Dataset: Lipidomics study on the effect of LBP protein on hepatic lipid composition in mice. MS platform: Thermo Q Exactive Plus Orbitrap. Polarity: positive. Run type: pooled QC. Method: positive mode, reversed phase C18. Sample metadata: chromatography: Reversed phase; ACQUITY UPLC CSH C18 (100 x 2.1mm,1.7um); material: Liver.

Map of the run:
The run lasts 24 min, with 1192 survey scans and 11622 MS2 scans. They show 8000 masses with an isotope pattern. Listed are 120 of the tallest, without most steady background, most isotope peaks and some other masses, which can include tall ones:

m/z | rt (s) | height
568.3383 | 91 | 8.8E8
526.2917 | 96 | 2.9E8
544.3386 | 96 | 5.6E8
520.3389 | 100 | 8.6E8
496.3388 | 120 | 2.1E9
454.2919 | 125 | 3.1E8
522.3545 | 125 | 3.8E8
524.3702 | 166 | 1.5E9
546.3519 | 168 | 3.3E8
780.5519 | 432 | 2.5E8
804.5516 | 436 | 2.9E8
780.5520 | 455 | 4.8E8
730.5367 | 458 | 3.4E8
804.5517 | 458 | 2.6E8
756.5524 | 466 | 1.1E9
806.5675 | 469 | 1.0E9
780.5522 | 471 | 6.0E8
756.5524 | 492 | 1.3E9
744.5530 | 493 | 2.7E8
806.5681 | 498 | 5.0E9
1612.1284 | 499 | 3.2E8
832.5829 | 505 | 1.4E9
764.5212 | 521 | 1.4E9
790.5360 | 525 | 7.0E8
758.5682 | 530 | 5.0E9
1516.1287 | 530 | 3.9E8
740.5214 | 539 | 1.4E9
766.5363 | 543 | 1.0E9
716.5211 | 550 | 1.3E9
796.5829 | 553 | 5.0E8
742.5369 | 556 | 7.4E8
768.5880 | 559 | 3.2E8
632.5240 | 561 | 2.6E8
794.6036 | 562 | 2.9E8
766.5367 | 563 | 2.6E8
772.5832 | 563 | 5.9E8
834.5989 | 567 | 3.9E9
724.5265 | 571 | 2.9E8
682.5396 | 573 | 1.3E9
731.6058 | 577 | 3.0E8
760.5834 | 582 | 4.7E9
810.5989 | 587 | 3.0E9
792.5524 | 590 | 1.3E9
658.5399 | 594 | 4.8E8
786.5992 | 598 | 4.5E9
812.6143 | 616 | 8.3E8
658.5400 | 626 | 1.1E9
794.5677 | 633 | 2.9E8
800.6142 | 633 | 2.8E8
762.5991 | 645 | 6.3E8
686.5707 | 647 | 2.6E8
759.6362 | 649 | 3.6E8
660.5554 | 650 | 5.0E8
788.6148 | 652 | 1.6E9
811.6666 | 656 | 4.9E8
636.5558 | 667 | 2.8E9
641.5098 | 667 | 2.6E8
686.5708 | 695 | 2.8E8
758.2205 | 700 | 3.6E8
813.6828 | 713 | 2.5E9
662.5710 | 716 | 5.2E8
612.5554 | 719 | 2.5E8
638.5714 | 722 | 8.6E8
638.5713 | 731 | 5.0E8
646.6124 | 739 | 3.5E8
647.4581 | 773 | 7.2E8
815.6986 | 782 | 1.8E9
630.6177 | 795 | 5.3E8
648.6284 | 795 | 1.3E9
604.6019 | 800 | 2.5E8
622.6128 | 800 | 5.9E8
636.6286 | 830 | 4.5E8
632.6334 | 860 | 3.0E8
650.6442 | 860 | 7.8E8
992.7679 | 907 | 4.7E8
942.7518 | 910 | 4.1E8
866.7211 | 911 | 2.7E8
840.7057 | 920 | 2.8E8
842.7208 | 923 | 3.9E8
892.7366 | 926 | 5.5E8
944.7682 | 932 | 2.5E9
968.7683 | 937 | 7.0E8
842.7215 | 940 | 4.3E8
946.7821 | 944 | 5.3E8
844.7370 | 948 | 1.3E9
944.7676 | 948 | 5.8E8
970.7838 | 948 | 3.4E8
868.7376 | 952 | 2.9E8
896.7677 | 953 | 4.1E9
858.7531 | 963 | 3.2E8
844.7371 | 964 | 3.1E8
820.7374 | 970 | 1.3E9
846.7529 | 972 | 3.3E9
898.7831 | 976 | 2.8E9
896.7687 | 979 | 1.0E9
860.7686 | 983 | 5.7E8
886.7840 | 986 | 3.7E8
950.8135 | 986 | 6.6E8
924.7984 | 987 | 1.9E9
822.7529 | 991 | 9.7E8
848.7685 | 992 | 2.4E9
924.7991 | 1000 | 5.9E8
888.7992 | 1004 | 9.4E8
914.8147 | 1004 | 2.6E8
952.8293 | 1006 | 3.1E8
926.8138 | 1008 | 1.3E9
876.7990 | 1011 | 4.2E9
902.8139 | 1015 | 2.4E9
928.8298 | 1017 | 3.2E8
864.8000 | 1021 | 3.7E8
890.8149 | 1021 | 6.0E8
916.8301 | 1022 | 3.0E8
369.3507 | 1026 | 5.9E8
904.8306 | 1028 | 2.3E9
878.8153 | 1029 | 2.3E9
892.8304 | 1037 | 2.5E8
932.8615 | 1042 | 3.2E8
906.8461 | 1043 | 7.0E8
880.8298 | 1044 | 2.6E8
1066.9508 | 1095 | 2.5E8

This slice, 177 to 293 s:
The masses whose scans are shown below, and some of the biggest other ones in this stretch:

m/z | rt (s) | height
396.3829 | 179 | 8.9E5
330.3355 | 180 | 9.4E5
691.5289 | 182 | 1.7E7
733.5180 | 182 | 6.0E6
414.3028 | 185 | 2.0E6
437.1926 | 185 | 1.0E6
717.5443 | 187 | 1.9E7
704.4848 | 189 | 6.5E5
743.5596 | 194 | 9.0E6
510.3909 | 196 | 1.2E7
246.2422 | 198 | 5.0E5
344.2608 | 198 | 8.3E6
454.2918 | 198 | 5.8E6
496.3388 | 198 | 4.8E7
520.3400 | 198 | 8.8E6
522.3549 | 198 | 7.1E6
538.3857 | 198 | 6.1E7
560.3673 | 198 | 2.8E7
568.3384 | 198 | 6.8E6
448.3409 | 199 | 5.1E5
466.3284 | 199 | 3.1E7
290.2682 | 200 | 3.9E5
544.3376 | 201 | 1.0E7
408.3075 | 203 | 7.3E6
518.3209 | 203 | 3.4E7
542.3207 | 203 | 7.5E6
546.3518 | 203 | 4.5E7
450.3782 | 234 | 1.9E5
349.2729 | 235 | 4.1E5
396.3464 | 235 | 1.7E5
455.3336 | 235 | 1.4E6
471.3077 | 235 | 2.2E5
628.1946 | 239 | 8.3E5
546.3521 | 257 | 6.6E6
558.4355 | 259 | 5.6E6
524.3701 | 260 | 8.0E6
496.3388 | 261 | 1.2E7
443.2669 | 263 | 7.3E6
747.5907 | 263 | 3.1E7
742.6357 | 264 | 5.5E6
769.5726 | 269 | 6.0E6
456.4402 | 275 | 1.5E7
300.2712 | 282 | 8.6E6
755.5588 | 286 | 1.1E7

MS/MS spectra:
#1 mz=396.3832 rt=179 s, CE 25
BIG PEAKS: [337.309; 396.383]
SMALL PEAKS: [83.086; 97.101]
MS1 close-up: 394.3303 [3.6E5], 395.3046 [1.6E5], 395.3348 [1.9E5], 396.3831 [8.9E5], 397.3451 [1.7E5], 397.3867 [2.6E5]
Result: Ion C25H50NO2+, likely [M]+ of C25H50NO2; structure open. Class: Organonitrogen compounds.
Fragment ions: m/z 337.309 C22H41O2+ (C3H9N lost) | m/z 396.383 precursor

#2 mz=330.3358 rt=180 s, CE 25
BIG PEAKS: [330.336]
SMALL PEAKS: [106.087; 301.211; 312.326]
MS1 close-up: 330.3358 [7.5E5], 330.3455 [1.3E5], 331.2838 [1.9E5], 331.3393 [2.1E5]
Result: Composition C20H44NO2+; not identified further.
Fragment ions: m/z 312.326 C20H42NO+ (H2O lost) | m/z 330.336 precursor

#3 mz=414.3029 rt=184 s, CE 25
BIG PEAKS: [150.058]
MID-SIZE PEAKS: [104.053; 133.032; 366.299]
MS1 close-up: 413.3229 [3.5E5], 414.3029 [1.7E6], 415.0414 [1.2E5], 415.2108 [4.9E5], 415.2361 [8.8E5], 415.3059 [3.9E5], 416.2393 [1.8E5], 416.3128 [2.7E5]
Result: Lipid FA 18:1 amide of methionine (C23H43NO3S, [M+H]+), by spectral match. The chain is known only by its carbons and double bonds. Belongs to N-acyl amide.
Fragment ions: m/z 104.053 C4H10NS+ | m/z 133.032 C5H9O2S+ | m/z 150.058 C5H12NO2S+ | m/z 366.299 C22H40NO3+ (CH4S lost)

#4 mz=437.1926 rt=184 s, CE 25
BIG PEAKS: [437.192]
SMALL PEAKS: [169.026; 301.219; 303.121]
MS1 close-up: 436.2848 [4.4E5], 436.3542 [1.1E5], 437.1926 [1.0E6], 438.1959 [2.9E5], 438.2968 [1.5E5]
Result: Composition C24H30NaO6+; not identified further.
Possible structures for C24H30O6 [M+Na]+ (probability): CCc1ccc(C2OC3COC(c4ccc(CC)cc4)OC3C(C(O)CO)O2)cc1: 0.12 | Dimethyldibenzylidene sorbitol, Cc1ccc(C2OC3COC(c4ccc(C)c(C)c4)OC3C(C(O)CO)O2)cc1C: 0.10 | other: 0.78
Fragment ions: m/z 169.026 C9H6NaO2+ | m/z 303.121 C15H20NaO5+ | m/z 437.192 precursor

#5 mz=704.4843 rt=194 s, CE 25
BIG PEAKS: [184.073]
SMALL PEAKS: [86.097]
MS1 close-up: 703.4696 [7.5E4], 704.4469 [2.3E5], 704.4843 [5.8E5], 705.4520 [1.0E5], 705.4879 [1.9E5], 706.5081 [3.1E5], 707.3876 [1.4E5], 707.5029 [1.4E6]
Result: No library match. Formula candidates: C37H71NO9P+ 0.74. If right, neutral C37H70NO9P, [M+H]+. Assuming C37H71NO9P+: fragment formulas: 184.073 C5H15NO4P+, 86.097 C5H12N+.

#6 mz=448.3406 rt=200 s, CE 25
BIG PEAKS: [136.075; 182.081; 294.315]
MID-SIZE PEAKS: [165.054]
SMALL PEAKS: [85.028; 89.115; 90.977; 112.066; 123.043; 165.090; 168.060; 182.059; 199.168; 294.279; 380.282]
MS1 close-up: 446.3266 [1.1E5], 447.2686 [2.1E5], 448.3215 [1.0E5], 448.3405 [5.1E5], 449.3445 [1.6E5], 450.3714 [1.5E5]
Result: Ion formula probably C25H47NNaO4+. Another ion of the same compound would help confirm this.
Fragment ions: m/z 85.028 C4H5O2+ | m/z 136.075 C8H10NO+ | m/z 165.054 C9H9O3+ | m/z 182.081 C9H12NO3+ | m/z 294.279 C19H36NO+

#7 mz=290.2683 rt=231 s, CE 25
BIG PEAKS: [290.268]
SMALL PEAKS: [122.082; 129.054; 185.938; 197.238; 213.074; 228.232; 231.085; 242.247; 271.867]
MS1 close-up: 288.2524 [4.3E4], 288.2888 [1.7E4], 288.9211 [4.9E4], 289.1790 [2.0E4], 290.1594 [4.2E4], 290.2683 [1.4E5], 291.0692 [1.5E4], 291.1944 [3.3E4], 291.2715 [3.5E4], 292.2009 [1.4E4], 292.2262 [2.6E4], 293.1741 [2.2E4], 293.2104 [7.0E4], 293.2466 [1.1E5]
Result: Ion formula probably C16H36NO3+.
Possible structures (probability): N,N-bis(2-hydroxyethyl)dodecan-1-amine oxide, CCCCCCCCCCCC[N+]([O-])(CCO)CCO as [M+H]+: 0.09 | 16-hydroxypalmitic acid, O=C(O)CCCCCCCCCCCCCCCO as [M+NH4]+: 0.03 | other: 0.88
Fragment ions: m/z 122.082 C4H12NO3+ | m/z 228.232 C14H30NO+ (C2H6O2 lost) | m/z 242.247 C15H32NO+ (CH4O2 lost) | m/z 290.268 precursor

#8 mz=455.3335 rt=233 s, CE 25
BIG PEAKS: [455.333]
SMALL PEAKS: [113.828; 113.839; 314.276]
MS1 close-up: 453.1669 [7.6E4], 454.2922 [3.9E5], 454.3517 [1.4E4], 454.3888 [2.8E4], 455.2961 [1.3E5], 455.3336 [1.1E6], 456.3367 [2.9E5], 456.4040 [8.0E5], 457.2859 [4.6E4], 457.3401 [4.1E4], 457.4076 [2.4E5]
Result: Ion formula probably C24H48NaO6+. Another ion of the same compound would help confirm this.

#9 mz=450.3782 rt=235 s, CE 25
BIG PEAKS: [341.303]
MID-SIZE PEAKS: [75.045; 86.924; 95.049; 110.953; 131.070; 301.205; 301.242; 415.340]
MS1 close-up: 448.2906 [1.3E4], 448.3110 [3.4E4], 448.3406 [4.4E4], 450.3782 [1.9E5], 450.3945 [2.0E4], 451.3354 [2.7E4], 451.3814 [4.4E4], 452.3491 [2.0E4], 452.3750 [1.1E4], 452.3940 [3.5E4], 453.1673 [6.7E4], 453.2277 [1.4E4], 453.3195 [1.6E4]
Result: Comes out with scan 8, and together they fit one molecule, C24H48O6, as [M+Na]+ there and [M+NH4]+ here. That would make the ion C24H52NO6+.

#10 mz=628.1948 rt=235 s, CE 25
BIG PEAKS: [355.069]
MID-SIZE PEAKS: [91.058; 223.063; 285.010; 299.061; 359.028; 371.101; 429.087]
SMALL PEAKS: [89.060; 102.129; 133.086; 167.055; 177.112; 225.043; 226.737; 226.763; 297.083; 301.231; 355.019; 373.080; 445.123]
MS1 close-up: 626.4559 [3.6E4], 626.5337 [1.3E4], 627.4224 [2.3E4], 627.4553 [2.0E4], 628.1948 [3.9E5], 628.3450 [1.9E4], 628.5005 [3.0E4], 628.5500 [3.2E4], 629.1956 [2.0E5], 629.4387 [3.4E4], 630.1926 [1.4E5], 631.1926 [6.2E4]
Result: Likely siloxane background ion.

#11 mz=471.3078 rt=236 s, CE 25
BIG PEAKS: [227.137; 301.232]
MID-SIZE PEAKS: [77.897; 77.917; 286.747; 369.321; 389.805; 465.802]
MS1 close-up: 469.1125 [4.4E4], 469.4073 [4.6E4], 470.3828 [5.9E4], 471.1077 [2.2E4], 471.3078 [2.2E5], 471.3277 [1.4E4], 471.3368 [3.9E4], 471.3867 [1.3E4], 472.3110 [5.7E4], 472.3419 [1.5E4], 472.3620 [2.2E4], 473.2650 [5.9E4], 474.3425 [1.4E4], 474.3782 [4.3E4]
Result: Comes out with scan 8, and together they fit one molecule, C24H48O6, as [M+Na]+ there and [M+K]+ here. That would make the ion C24H48KO6+.

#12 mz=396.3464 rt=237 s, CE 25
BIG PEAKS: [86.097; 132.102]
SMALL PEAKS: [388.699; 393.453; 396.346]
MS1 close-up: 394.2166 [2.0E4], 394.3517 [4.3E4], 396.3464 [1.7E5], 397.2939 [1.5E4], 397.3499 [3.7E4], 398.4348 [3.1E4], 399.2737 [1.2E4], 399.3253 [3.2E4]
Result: Tentatively the lipid FA 18:1 amide of leucine (C24H45NO3, [M+H]+).
Fragment ions: m/z 86.097 C5H12N+ | m/z 132.102 C6H14NO2+ | m/z 396.346 precursor

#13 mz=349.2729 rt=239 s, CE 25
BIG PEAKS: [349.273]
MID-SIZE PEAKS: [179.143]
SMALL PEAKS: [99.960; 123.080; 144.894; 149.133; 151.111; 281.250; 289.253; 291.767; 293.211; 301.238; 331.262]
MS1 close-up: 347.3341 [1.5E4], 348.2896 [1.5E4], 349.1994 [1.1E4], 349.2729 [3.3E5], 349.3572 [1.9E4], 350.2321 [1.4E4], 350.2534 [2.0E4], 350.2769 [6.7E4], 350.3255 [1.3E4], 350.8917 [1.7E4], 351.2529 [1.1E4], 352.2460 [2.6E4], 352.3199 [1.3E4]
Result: Ion C22H37O3+, likely [M+H]+ of C22H36O3; structure open.
Possible structures for C22H36O3 [M+H]+ (probability): 12,15-Epoxy-13,14-dimethyleicosa-10,12,14-trienoic acid, CCCCCc1oc(C=CCCCCCCCCC(=O)O)c(C)c1C: 0.38 | other: 0.62
Fragment ions: m/z 123.080 C8H11O+ | m/z 149.133 C11H17+ | m/z 151.111 C10H15O+ | m/z 179.143 C12H19O+ | m/z 289.253 C20H33O+ (C2H4O2 lost) | m/z 293.211 C18H29O3+ (C4H8 lost) | m/z 349.273 precursor

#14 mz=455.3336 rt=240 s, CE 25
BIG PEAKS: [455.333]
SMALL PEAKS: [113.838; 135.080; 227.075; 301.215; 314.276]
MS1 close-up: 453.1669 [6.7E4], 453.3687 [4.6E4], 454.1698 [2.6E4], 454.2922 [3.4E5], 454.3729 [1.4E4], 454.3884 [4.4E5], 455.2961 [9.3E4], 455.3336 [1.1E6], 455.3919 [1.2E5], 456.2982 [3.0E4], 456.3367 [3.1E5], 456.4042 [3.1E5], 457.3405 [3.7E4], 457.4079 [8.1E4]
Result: Ion formula probably C24H48NaO6+. Another ion of the same compound would help confirm this.

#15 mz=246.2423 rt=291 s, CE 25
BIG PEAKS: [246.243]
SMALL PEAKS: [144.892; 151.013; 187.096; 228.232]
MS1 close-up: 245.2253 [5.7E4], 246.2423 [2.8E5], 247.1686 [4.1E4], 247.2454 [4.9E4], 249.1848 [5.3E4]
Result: Ion formula probably C14H32NO2+.

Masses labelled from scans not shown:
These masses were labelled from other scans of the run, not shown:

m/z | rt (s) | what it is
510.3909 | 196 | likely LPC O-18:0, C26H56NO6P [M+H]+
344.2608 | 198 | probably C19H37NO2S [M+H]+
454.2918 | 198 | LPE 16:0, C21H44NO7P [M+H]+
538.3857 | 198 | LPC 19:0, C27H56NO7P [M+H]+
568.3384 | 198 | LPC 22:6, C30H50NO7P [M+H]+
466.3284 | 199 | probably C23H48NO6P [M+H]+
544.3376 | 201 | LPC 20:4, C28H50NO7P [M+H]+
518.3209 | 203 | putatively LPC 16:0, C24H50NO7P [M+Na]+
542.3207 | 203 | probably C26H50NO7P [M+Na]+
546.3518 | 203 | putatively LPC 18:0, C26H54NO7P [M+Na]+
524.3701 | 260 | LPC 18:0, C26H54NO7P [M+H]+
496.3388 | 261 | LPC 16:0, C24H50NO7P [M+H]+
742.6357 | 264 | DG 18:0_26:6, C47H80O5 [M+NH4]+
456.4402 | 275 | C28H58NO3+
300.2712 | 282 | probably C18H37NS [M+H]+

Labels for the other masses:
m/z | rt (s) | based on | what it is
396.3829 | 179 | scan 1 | probably C25H50NO2 [M]+
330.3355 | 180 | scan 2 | C20H44NO2+
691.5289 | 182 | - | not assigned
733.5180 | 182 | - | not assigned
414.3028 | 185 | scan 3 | putatively FA 18:1 amide of methionine, C23H43NO3S [M+H]+
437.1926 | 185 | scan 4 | C24H30NaO6+
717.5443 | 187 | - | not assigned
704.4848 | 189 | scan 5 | not assigned
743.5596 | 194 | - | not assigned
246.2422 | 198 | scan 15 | tentatively C14H32NO2+
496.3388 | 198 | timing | probably [M+H]+ of the molecule that gives 518.3209 (putatively LPC 16:0)
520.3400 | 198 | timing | probably [M+H]+ of the molecule that gives 542.3207 (C26H50NO7P)
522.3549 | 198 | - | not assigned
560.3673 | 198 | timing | probably [M+Na]+ of the molecule that gives 538.3857 (LPC 19:0)
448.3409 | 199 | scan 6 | tentatively C25H47NNaO4+
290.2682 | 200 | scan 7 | tentatively C16H36NO3+
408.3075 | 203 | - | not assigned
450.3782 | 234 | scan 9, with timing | probably [M+NH4]+ of the molecule that gives 455.3336 (tentatively C24H48O6)
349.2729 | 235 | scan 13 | probably C22H36O3 [M+H]+
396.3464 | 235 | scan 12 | tentatively FA 18:1 amide of leucine, C24H45NO3 [M+H]+
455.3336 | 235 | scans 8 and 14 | tentatively C24H48NaO6+, which with 450.3782 and 471.3077 fits [M+Na]+ of C24H48O6
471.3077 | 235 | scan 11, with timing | probably [M+K]+ of the molecule that gives 455.3336 (tentatively C24H48O6)
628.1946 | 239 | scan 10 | probably a siloxane background ion
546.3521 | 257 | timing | probably [M+Na]+ of the molecule that gives 524.3701 (LPC 18:0)
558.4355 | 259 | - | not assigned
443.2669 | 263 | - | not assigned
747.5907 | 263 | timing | probably [M+Na]+ of the molecule that gives 742.6357 (DG 18:0_26:6)
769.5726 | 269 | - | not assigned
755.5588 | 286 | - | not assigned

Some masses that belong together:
- At 198 s, 2 masses probably come from one molecule, LPC 19:0 (C27H56NO7P): 538.3857 [M+H]+ and 560.3673 [M+Na]+.
- At 203 s, 2 masses probably come from one molecule, putatively LPC 16:0 (C24H50NO7P): 518.3209 [M+Na]+ and 496.3388 [M+H]+.
- At 203 s, 2 masses probably come from one molecule, C26H50NO7P: 542.3207 [M+Na]+ and 520.3400 [M+H]+.
- At 235 s, 3 masses probably come from one molecule, C24H48O6: 455.3336 [M+Na]+, 450.3782 [M+NH4]+ and 471.3077 [M+K]+.
- At 260 s, 2 masses probably come from one molecule, LPC 18:0 (C26H54NO7P): 524.3701 [M+H]+ and 546.3521 [M+Na]+.
- At 264 s, 2 masses probably come from one molecule, DG 18:0_26:6 (C47H80O5): 742.6357 [M+NH4]+ and 747.5907 [M+Na]+.